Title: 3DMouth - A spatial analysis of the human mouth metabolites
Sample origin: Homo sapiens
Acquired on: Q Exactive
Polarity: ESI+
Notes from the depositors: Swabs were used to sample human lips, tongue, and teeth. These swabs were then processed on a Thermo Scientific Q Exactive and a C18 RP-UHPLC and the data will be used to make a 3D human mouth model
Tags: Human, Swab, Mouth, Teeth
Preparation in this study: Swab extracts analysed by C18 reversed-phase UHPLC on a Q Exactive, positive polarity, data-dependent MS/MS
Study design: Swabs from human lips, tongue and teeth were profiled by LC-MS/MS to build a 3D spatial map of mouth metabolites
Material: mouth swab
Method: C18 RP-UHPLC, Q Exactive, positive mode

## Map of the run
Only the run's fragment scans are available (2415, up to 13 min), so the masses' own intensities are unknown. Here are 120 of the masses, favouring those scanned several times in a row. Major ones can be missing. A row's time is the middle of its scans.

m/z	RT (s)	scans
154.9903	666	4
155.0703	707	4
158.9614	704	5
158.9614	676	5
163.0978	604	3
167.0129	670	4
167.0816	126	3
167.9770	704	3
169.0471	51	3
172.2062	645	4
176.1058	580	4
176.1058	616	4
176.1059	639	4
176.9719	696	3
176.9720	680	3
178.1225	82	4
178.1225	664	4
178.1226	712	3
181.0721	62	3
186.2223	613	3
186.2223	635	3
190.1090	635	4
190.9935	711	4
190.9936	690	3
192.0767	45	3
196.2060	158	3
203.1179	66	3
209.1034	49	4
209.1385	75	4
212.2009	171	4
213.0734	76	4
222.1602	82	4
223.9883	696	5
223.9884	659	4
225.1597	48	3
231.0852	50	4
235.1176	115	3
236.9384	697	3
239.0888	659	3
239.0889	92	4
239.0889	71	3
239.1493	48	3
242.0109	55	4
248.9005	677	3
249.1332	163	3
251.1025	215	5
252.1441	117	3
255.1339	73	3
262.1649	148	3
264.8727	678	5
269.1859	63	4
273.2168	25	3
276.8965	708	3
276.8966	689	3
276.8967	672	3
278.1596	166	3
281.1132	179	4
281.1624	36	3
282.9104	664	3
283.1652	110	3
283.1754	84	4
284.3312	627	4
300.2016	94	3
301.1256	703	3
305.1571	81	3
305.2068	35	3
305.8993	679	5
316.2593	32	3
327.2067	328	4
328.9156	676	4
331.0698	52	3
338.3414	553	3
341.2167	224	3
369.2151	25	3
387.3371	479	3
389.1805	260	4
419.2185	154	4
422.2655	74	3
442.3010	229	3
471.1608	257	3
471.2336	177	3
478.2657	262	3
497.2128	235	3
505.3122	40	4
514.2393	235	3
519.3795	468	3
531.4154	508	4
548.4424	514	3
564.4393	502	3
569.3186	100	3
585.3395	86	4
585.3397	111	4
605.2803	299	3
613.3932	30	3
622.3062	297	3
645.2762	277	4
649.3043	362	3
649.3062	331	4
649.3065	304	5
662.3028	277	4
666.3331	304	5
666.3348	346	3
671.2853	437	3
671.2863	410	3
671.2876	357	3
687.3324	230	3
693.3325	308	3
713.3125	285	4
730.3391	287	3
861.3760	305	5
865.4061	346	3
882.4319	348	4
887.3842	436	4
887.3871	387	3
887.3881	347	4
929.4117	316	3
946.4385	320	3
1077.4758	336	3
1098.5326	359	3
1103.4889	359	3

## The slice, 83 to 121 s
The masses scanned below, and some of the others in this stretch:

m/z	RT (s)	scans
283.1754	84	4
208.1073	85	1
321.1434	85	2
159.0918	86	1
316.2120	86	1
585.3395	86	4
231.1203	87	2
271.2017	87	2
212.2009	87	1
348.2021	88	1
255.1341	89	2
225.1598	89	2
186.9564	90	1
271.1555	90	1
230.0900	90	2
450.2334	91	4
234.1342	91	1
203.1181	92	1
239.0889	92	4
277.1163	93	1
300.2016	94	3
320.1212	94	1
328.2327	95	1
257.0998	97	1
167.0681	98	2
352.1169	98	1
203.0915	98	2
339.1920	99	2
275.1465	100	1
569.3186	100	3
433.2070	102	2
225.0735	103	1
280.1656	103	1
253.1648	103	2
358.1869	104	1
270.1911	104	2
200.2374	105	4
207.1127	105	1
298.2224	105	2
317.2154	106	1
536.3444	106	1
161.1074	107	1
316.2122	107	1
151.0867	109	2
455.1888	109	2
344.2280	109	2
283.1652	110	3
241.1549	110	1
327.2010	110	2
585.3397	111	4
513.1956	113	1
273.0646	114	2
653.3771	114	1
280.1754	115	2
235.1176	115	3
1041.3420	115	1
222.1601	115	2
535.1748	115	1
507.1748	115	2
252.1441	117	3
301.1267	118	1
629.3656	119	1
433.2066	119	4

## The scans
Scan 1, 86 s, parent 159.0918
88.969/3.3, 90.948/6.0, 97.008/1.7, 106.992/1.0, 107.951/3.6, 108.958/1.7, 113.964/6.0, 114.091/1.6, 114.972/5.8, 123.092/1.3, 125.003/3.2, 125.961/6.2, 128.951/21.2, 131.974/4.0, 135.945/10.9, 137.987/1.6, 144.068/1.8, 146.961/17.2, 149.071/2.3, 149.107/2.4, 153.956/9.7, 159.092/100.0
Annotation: Best ion formula, uncertain: C10H11N2+. This ion alone may not settle the call.

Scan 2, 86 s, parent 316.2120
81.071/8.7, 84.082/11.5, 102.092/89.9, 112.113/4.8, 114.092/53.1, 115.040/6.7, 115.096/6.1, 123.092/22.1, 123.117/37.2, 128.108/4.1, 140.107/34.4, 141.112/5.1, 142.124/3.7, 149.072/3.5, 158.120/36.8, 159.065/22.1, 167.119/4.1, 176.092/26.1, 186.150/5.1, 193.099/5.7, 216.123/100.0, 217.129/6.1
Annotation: Tentative formulas, best first: C16H30NO5+, score 0.65. If right, neutral C16H29NO5, [M+H]+. If C16H30NO5+: fragments: 216.123 C10H18NO4+, 186.150 C10H20NO2+, 176.092 C7H14NO4+, 159.065 C7H11O4+, 158.120 C8H16NO2+, 140.107 C8H14NO+, 128.108 C7H14NO+, 123.117 C9H15+, 115.040 C5H7O3+, 114.092 C6H12NO+, 112.113 C7H14N+, 102.092 C5H12NO+, 84.082 C5H10N+, 81.071 C6H9+. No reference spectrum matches.

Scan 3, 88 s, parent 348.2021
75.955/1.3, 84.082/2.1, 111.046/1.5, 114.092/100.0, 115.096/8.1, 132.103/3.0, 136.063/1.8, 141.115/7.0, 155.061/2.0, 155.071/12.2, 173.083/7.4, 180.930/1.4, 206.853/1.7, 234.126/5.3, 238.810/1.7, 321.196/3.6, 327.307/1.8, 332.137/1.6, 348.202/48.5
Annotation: Tentative formulas, best first: C16H30NO7+, score 0.54. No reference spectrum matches.

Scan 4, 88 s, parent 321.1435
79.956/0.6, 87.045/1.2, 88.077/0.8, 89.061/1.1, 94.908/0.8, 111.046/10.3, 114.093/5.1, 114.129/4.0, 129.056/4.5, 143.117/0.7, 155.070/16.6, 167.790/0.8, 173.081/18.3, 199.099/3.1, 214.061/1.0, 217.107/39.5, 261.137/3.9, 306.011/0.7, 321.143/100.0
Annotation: Fragments with one fitting formula: 114.129 C7H16N+. Tentative formulas, best first: C16H21N2O5+, score 0.16. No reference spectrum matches.

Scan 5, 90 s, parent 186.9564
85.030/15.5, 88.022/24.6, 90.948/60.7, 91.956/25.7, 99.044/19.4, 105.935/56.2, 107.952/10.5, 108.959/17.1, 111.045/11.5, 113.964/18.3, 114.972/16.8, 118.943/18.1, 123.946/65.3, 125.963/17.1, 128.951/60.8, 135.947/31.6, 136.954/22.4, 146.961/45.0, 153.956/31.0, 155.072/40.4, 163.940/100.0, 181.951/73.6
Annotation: Likely inorganic or metal-containing ion. Confidence 0.80.

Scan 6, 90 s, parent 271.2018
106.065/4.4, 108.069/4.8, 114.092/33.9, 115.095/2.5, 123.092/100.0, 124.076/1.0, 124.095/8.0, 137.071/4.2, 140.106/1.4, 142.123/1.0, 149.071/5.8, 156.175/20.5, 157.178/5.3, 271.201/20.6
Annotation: Best ion formula, uncertain: C14H27N2O3+. Confidence 0.53.
Peak formulas, by exact mass:
106.065: C7H8N+
114.092: C6H12NO+
123.092: C7H11N2+
137.071: C7H9N2O+
149.071: C8H9N2O+
156.175: C10H22N+
271.201: C14H27N2O3+ precursor

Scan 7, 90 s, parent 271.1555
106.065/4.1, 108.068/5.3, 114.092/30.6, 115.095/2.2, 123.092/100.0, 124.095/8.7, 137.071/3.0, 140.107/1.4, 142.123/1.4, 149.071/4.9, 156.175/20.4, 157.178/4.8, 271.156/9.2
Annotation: C15H19N4O+; most likely C15H18N4O as [M+H]+. No structure assigned. Confidence 0.70.
Peak formulas, by exact mass:
106.065: C7H8N+
114.092: C6H12NO+
123.092: C7H11N2+
149.071: C8H9N2O+
271.156: C15H19N4O+ precursor
Candidates for C15H18N4O [M+H]+, with the chance of each:
0.45 1,3-bis(5-amino-2-methylphenyl)urea, Cc1ccc(N)cc1NC(=O)Nc1cc(N)ccc1C
0.05 1,3-bis(3-amino-4-methylphenyl)urea, Cc1ccc(NC(=O)Nc2ccc(C)c(N)c2)cc1N
0.03 1,3-bis(3-amino-2-methylphenyl)urea, Cc1c(N)cccc1NC(=O)Nc1cccc(N)c1C
0.47 not listed

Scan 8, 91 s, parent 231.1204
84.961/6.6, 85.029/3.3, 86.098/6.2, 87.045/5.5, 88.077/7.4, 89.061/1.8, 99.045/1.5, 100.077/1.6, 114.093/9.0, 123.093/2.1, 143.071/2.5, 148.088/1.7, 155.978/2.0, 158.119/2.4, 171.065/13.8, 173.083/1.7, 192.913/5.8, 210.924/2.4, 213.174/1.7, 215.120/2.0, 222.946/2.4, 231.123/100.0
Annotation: Fragments with one fitting formula: 123.093 C7H11N2+, 89.061 C4H9O2+, 88.077 C4H10NO+, 86.098 C5H12N+. Possible markers: 86.098 (leucine or isoleucine immonium). No formula scored well. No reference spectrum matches.

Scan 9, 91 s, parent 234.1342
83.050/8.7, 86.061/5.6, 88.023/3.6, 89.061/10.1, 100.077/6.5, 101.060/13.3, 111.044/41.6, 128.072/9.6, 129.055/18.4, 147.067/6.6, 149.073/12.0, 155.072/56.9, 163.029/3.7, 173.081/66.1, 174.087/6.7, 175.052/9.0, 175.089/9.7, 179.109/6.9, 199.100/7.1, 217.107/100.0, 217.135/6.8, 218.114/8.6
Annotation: Ion formula C10H20NO5+; adduct and structure open. A better scan would help confirm this. Confidence 0.98.
Peak formulas, by exact mass:
83.050: C5H7O+
89.061: C4H9O2+
101.060: C5H9O2+
111.044: C6H7O2+
129.055: C6H9O3+
147.067: C6H11O4+
217.107: C10H17O5+

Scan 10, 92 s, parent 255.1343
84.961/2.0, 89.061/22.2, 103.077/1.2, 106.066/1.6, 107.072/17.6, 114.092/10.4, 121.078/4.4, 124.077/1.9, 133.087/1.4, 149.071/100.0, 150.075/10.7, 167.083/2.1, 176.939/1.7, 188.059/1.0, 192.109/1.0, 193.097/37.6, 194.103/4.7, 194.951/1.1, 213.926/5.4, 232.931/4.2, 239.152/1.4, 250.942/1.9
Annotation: [M+H]+ of C12H18N2O4; a weak lead is Cc1ccc(NC(=O)OCCOCCO)cc1N or something close to it. Confidence 0.51.
Peak formulas, by exact mass:
89.061: C4H9O2+
107.072: C4H11O3+
114.092: C6H12NO+
121.078: C7H9N2+
149.071: C8H9N2O+
193.097: C10H13N2O2+
Candidates for C12H18N2O4 [M+H]+, with the chance of each:
0.39 Cc1ccc(NC(=O)OCCOCCO)cc1N
0.21 Cc1ccc(N)cc1NC(=O)OCCOCCO
0.15 Cc1c(N)cccc1NC(=O)OCCOCCO
0.25 not listed

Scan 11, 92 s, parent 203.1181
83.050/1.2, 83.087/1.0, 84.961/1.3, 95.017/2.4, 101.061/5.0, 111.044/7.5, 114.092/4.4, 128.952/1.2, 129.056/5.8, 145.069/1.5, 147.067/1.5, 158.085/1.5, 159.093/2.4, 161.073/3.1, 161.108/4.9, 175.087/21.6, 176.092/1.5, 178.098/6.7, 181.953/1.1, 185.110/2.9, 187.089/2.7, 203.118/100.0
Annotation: Best ion formula, uncertain: C12H15N2O+. Confidence 0.51.
Peak formulas, by exact mass:
83.050: C5H7O+
83.087: C6H11+
114.092: C6H12NO+
159.093: C10H11N2+
161.108: C10H13N2+
175.087: C10H11N2O+
185.110: C12H13N2+
187.089: C11H11N2O+
203.118: C12H15N2O+ precursor

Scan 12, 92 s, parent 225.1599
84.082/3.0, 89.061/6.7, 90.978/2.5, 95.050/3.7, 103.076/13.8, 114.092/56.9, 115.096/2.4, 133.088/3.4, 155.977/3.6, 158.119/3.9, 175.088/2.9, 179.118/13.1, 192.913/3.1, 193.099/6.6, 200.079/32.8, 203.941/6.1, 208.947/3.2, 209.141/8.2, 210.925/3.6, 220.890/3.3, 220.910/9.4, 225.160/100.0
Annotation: Best ion formula, uncertain: C12H21N2O2+. Confidence 0.75.
Peak formulas, by exact mass:
84.082: C5H10N+
95.050: C6H7O+
103.076: C5H11O2+
114.092: C6H12NO+
158.119: C8H16NO2+
179.118: C10H15N2O+
225.160: C12H21N2O2+ precursor

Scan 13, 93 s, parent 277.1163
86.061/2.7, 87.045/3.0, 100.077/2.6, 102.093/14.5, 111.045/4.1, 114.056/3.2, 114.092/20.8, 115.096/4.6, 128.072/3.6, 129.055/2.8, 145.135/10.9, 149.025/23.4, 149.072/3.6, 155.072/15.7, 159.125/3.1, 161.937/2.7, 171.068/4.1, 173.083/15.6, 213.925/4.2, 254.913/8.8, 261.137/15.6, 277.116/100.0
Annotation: Appears at about the same time as scan 10, and the two masses fit one molecule, C12H18N2O4, as [M+H]+ there and [M+Na]+ here. That would make the ion C12H18N2NaO4+.
Peak formulas, by exact mass:
86.061: C4H8NO+
87.045: C4H7O2+
100.077: C5H10NO+
102.093: C5H12NO+
111.045: C6H7O2+
114.056: C5H8NO2+
114.092: C6H12NO+
128.072: C6H10NO2+
129.055: C6H9O3+
149.025: C8H5O3+
149.072: C8H9N2O+
277.116: C12H18N2NaO4+ precursor

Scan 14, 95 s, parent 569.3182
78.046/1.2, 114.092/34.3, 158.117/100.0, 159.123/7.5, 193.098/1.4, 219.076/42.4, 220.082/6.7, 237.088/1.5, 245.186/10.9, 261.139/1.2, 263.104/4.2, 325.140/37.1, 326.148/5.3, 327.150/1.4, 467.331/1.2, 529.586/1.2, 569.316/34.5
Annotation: Best ion formula, uncertain: C27H45N4O9+. Confidence 0.50.
Peak formulas, by exact mass:
114.092: C6H12NO+
158.117: C8H16NO2+
219.076: C11H11N2O3+
245.186: C12H25N2O3+
326.148: C12H24NO9+
569.316: C27H45N4O9+ precursor

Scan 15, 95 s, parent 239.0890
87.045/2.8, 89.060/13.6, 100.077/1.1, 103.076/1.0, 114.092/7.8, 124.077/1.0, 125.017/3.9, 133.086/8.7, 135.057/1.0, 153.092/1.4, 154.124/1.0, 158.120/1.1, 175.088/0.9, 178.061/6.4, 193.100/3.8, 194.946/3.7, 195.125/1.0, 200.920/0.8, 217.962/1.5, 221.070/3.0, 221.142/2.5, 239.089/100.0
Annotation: Tentatively Lactone G (AA-DEG), O=C1CCCCC(=O)OCCOCCO1 (C10H16O5, [M+Na]+). This ion alone may not settle the call. Confidence 0.58.
Peak formulas, by exact mass:
87.045: C4H7O2+
89.060: C4H9O2+
103.076: C5H11O2+
133.086: C6H13O3+
153.092: C9H13O2+
239.089: C10H16NaO5+ precursor

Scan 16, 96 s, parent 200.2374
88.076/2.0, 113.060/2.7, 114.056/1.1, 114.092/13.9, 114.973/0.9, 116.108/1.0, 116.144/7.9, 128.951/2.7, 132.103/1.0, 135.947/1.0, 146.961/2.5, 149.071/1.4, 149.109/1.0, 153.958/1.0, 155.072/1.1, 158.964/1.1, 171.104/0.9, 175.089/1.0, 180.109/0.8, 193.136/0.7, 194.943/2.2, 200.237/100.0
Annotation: Best ion formula, uncertain: C13H30N+.

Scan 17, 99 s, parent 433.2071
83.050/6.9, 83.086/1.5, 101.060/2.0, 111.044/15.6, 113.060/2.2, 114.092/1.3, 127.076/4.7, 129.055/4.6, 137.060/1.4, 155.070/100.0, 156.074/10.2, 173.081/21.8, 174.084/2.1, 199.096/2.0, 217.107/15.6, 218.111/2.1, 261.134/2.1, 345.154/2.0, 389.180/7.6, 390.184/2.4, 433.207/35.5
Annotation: Tentatively 1,4,7,14,17,20-hexaoxacyclohexacosane-8,13,21,26-tetrone, O=C1CCCCC(=O)OCCOCCOC(=O)CCCCC(=O)OCCOCCO1 (C20H32O10, [M+H]+). Confidence 0.67.
Peak formulas, by exact mass:
83.050: C5H7O+
111.044: C6H7O2+
127.076: C7H11O2+
129.055: C6H9O3+
217.107: C10H17O5+
389.180: C18H29O9+
433.207: C20H33O10+ precursor
Candidates for C20H32O10 [M+H]+, with the chance of each:
0.67 1,4,7,14,17,20-hexaoxacyclohexacosane-8,13,21,26-tetrone, O=C1CCCCC(=O)OCCOCCOC(=O)CCCCC(=O)OCCOCCO1
0.33 not listed

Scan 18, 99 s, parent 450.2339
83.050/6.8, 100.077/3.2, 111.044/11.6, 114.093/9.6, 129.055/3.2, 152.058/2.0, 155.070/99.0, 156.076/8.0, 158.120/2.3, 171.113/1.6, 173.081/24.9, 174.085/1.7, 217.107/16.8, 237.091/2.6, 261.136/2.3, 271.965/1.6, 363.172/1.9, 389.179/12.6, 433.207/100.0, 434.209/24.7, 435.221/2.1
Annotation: Likely 1,4,7,14,17,20-hexaoxacyclohexacosane-8,13,21,26-tetrone, O=C1CCCCC(=O)OCCOCCOC(=O)CCCCC(=O)OCCOCCO1 (C20H32O10, [M+NH4]+). Confidence 0.73. Likely class: Carboxylic acids and derivatives.
Peak formulas, by exact mass:
83.050: C5H7O+
111.044: C6H7O2+
217.107: C10H17O5+
389.179: C18H29O9+
433.207: C20H33O10+
Candidates for C20H32O10 [M+NH4]+, with the chance of each:
0.73 1,4,7,14,17,20-hexaoxacyclohexacosane-8,13,21,26-tetrone, O=C1CCCCC(=O)OCCOCCOC(=O)CCCCC(=O)OCCOCCO1
0.27 not listed

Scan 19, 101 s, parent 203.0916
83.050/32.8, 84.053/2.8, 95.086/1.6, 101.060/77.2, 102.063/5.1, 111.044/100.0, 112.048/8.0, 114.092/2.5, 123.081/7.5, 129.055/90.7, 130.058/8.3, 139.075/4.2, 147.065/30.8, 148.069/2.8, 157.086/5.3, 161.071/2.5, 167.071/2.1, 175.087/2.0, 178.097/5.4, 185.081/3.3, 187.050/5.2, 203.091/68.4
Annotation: C9H15O5+; most likely C9H14O5 as [M+H]+. No structure assigned. Confidence 0.72.
Peak formulas, by exact mass:
83.050: C5H7O+
101.060: C5H9O2+
111.044: C6H7O2+
123.081: C8H11O+
129.055: C6H9O3+
139.075: C8H11O2+
147.065: C6H11O4+
157.086: C8H13O3+
203.091: C9H15O5+ precursor
Candidates, with the chance of each:
0.09 6-(2,3-dihydroxypropoxy)-6-oxohexanoic acid, O=C(O)CCCCC(=O)OCC(O)CO as [M+H-H2O]+
0.03 6-(oxiran-2-ylmethoxy)-6-oxohexanoic acid, O=C(O)CCCCC(=O)OCC1CO1 as [M+H]+
0.03 O=C1CCCCC(=O)OCC(O)CO1 as [M+H]+ (in silico)
0.85 not listed

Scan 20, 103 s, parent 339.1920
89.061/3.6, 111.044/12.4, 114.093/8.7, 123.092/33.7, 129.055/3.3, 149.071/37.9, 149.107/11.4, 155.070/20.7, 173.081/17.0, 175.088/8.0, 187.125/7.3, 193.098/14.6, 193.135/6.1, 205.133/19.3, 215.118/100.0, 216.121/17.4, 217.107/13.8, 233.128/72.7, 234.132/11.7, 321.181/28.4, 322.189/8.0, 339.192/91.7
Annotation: C17H27N2O5+; most likely C17H26N2O5 as [M+H]+. No structure assigned. A better scan would help confirm this. Confidence 0.75.
Peak formulas, by exact mass:
111.044: C6H7O2+
114.093: C6H12NO+
123.092: C7H11N2+
149.071: C8H9N2O+
149.107: C9H13N2+
175.088: C10H11N2O+
187.125: C12H15N2+
193.098: C10H13N2O2+
193.135: C11H17N2O+
205.133: C12H17N2O+
217.107: C10H17O5+
233.128: C13H17N2O2+
321.181: C17H25N2O4+
339.192: C17H27N2O5+ precursor

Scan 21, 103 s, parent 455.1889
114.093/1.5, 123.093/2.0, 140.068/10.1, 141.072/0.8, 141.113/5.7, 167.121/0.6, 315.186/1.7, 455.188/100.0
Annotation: Ion formula C20H32NaO10+; adduct and structure open. This ion alone may not settle the call.

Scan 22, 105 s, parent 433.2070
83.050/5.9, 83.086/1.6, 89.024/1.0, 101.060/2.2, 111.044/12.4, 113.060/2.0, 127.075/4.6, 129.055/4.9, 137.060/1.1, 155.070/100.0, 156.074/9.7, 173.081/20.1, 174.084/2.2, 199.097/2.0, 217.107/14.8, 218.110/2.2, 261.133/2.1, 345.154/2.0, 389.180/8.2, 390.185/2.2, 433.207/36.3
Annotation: Tentatively 1,4,7,14,17,20-hexaoxacyclohexacosane-8,13,21,26-tetrone, O=C1CCCCC(=O)OCCOCCOC(=O)CCCCC(=O)OCCOCCO1 (C20H32O10, [M+H]+). Confidence 0.67.
Peak formulas, by exact mass:
83.050: C5H7O+
111.044: C6H7O2+
127.075: C7H11O2+
129.055: C6H9O3+
217.107: C10H17O5+
389.180: C18H29O9+
433.207: C20H33O10+ precursor
Candidates for C20H32O10 [M+H]+, with the chance of each:
0.67 1,4,7,14,17,20-hexaoxacyclohexacosane-8,13,21,26-tetrone, O=C1CCCCC(=O)OCCOCCOC(=O)CCCCC(=O)OCCOCCO1
0.33 not listed

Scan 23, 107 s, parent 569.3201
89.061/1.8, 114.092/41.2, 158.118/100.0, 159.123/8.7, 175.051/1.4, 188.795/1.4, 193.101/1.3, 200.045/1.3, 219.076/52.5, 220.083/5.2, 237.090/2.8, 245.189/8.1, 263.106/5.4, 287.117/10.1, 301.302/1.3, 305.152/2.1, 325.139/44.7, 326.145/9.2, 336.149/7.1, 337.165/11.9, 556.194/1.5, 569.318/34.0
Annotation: Best ion formula, uncertain: C27H45N4O9+. Confidence 0.50.
Peak formulas, by exact mass:
114.092: C6H12NO+
158.118: C8H16NO2+
219.076: C11H11N2O3+
220.083: C8H14NO6+
336.149: C17H22NO6+
569.318: C27H45N4O9+ precursor

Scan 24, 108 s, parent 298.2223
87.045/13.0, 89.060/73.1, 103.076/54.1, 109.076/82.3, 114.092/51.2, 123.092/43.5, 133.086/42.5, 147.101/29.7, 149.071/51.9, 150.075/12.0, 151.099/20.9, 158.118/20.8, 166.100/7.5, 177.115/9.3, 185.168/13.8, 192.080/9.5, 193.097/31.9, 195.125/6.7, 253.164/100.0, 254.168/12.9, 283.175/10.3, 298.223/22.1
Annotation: Best ion formula, uncertain: C13H32NO6+. A better scan would help confirm this. Confidence 0.71.
Peak formulas, by exact mass:
87.045: C4H7O2+
89.060: C4H9O2+
103.076: C5H11O2+
133.086: C6H13O3+
147.101: C7H15O3+
158.118: C8H16NO2+
253.164: C11H25O6+
298.223: C13H32NO6+ precursor

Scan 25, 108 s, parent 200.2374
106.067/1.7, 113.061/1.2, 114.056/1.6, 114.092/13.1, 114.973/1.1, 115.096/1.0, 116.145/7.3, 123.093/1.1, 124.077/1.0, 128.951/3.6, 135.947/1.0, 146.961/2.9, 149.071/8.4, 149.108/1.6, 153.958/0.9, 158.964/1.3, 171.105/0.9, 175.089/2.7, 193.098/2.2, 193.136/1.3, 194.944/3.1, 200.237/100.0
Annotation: Best ion formula, uncertain: C13H30N+.

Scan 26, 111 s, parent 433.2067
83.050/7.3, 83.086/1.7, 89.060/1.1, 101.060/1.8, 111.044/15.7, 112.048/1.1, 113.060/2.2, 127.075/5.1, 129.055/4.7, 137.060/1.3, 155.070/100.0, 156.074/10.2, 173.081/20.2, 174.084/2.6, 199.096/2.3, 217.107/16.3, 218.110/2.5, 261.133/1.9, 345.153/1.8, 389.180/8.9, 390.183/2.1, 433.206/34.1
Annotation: Tentatively 1,4,7,14,17,20-hexaoxacyclohexacosane-8,13,21,26-tetrone, O=C1CCCCC(=O)OCCOCCOC(=O)CCCCC(=O)OCCOCCO1 (C20H32O10, [M+H]+). Confidence 0.67.
Peak formulas, by exact mass:
83.050: C5H7O+
111.044: C6H7O2+
127.075: C7H11O2+
129.055: C6H9O3+
217.107: C10H17O5+
389.180: C18H29O9+
433.206: C20H33O10+ precursor
Candidates for C20H32O10 [M+H]+, with the chance of each:
0.67 1,4,7,14,17,20-hexaoxacyclohexacosane-8,13,21,26-tetrone, O=C1CCCCC(=O)OCCOCCOC(=O)CCCCC(=O)OCCOCCO1
0.33 not listed

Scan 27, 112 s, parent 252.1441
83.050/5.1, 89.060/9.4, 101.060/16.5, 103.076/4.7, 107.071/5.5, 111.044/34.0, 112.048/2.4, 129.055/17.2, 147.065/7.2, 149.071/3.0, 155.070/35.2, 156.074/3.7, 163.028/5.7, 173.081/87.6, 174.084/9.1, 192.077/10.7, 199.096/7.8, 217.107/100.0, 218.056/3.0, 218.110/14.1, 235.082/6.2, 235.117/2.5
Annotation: [M+NH4]+ of C10H18O6; a weak lead is 6-[2-(2-hydroxyethoxy)ethoxy]-6-oxohexanoic acid, O=C(O)CCCCC(=O)OCCOCCO or something close to it. Confidence 0.52.
Peak formulas, by exact mass:
83.050: C5H7O+
89.060: C4H9O2+
101.060: C5H9O2+
103.076: C5H11O2+
107.071: C4H11O3+
111.044: C6H7O2+
129.055: C6H9O3+
147.065: C6H11O4+
199.096: C10H15O4+
217.107: C10H17O5+
Candidates for C10H18O6 [M+NH4]+, with the chance of each:
0.41 6-[2-(2-hydroxyethoxy)ethoxy]-6-oxohexanoic acid, O=C(O)CCCCC(=O)OCCOCCO
0.22 bis(2-hydroxyethyl) hexanedioate, O=C(CCCCC(=O)OCCO)OCCO
0.04 bis(2-hydroxyethyl) 3-methylpentanedioate, CC(CC(=O)OCCO)CC(=O)OCCO
0.33 not listed

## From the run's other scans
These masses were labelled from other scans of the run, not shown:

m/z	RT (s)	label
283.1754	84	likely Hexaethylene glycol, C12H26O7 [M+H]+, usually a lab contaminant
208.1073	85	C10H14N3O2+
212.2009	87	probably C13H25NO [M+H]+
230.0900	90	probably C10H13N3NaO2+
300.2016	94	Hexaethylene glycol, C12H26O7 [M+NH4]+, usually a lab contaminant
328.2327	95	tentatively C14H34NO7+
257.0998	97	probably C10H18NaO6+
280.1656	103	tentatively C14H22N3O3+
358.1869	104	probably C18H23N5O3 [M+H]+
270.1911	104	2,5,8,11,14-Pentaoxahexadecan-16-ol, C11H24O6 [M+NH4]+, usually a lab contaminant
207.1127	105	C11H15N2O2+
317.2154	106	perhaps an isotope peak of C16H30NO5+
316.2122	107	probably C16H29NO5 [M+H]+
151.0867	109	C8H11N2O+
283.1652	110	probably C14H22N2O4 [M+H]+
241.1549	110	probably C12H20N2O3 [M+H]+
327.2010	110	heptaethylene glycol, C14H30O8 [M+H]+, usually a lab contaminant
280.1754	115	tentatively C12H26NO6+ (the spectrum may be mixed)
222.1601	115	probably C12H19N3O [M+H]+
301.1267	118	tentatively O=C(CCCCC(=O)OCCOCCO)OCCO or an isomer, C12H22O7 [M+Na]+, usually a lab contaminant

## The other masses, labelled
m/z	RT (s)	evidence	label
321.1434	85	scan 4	unassigned
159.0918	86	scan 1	tentatively C10H11N2+
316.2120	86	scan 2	unassigned
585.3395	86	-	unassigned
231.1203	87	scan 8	unassigned
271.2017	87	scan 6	tentatively C14H27N2O3+
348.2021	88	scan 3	unassigned
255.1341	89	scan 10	tentatively Cc1ccc(NC(=O)OCCOCCO)cc1N or an isomer, C12H18N2O4 [M+H]+
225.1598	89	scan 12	tentatively C12H21N2O2+
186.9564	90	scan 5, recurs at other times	probably an inorganic or metal-containing ion (perhaps background, or a peak's tail)
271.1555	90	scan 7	probably C15H18N4O [M+H]+
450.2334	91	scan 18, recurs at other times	likely 1,4,7,14,17,20-hexaoxacyclohexacosane-8,13,21,26-tetrone, C20H32O10 [M+NH4]+, usually a lab contaminant (perhaps background, or a peak's tail)
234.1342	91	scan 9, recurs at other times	probably C10H20NO5+ (perhaps background, or a peak's tail)
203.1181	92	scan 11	tentatively C12H15N2O+
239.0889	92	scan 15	tentatively Lactone G (AA-DEG), C10H16O5 [M+Na]+, usually a lab contaminant
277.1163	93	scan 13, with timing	probably [M+Na]+ of the molecule that gives 255.1341 (tentatively Cc1ccc(NC(=O)OCCOCCO)cc1N or an isomer)
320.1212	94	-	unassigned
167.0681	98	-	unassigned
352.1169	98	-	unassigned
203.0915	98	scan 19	probably C9H14O5 [M+H]+
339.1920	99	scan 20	probably C17H26N2O5 [M+H]+
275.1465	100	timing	probably [M+Na]+ of the molecule that gives 270.1911 (2,5,8,11,14-Pentaoxahexadecan-16-ol), usually a lab contaminant
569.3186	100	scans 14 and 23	tentatively C27H45N4O9+
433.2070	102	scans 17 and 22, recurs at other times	tentatively 1,4,7,14,17,20-hexaoxacyclohexacosane-8,13,21,26-tetrone, C20H32O10 [M+H]+, usually a lab contaminant (perhaps background, or a peak's tail)
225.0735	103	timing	probably [M+Na]+ of the molecule that gives 203.0915 (C9H14O5)
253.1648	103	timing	probably [M+H]+ of the molecule that gives 270.1911 (2,5,8,11,14-Pentaoxahexadecan-16-ol), usually a lab contaminant
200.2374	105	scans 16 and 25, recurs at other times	tentatively C13H30N+ (perhaps background, or a peak's tail)
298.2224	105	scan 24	tentatively C13H32NO6+
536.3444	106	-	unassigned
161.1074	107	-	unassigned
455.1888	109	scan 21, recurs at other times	probably C20H32NaO10+ (perhaps background, or a peak's tail)
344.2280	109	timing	probably [M+NH4]+ of the molecule that gives 327.2010 (heptaethylene glycol), usually a lab contaminant
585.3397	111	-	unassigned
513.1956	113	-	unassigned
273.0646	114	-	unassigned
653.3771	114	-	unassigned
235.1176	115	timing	probably [M+H]+ of the molecule that gives 252.1441 (C10H18O6), usually a lab contaminant
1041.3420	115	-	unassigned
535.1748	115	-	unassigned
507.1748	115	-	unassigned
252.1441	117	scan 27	tentatively 6-[2-(2-hydroxyethoxy)ethoxy]-6-oxohexanoic acid or an isomer, C10H18O6 [M+NH4]+, usually a lab contaminant
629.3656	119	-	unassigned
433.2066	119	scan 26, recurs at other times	tentatively 1,4,7,14,17,20-hexaoxacyclohexacosane-8,13,21,26-tetrone, C20H32O10 [M+H]+, usually a lab contaminant (perhaps background, or a peak's tail)

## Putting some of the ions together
- At 89 s, 2 masses probably come from one molecule, tentatively Cc1ccc(NC(=O)OCCOCCO)cc1N or an isomer (C12H18N2O4): 255.1341 [M+H]+ and 277.1163 [M+Na]+.
- At 98 s, 2 masses probably come from one molecule, C9H14O5: 203.0915 [M+H]+ and 225.0735 [M+Na]+.
- At 104 s, 3 masses probably come from one molecule, 2,5,8,11,14-Pentaoxahexadecan-16-ol (C11H24O6), usually a lab contaminant: 270.1911 [M+NH4]+, 253.1648 [M+H]+ and 275.1465 [M+Na]+.
- At 110 s, 2 masses probably come from one molecule, heptaethylene glycol (C14H30O8), usually a lab contaminant: 327.2010 [M+H]+ and 344.2280 [M+NH4]+.
- At 117 s, 2 masses probably come from one molecule, tentatively 6-[2-(2-hydroxyethoxy)ethoxy]-6-oxohexanoic acid or an isomer (C10H18O6), usually a lab contaminant: 252.1441 [M+NH4]+ and 235.1176 [M+H]+.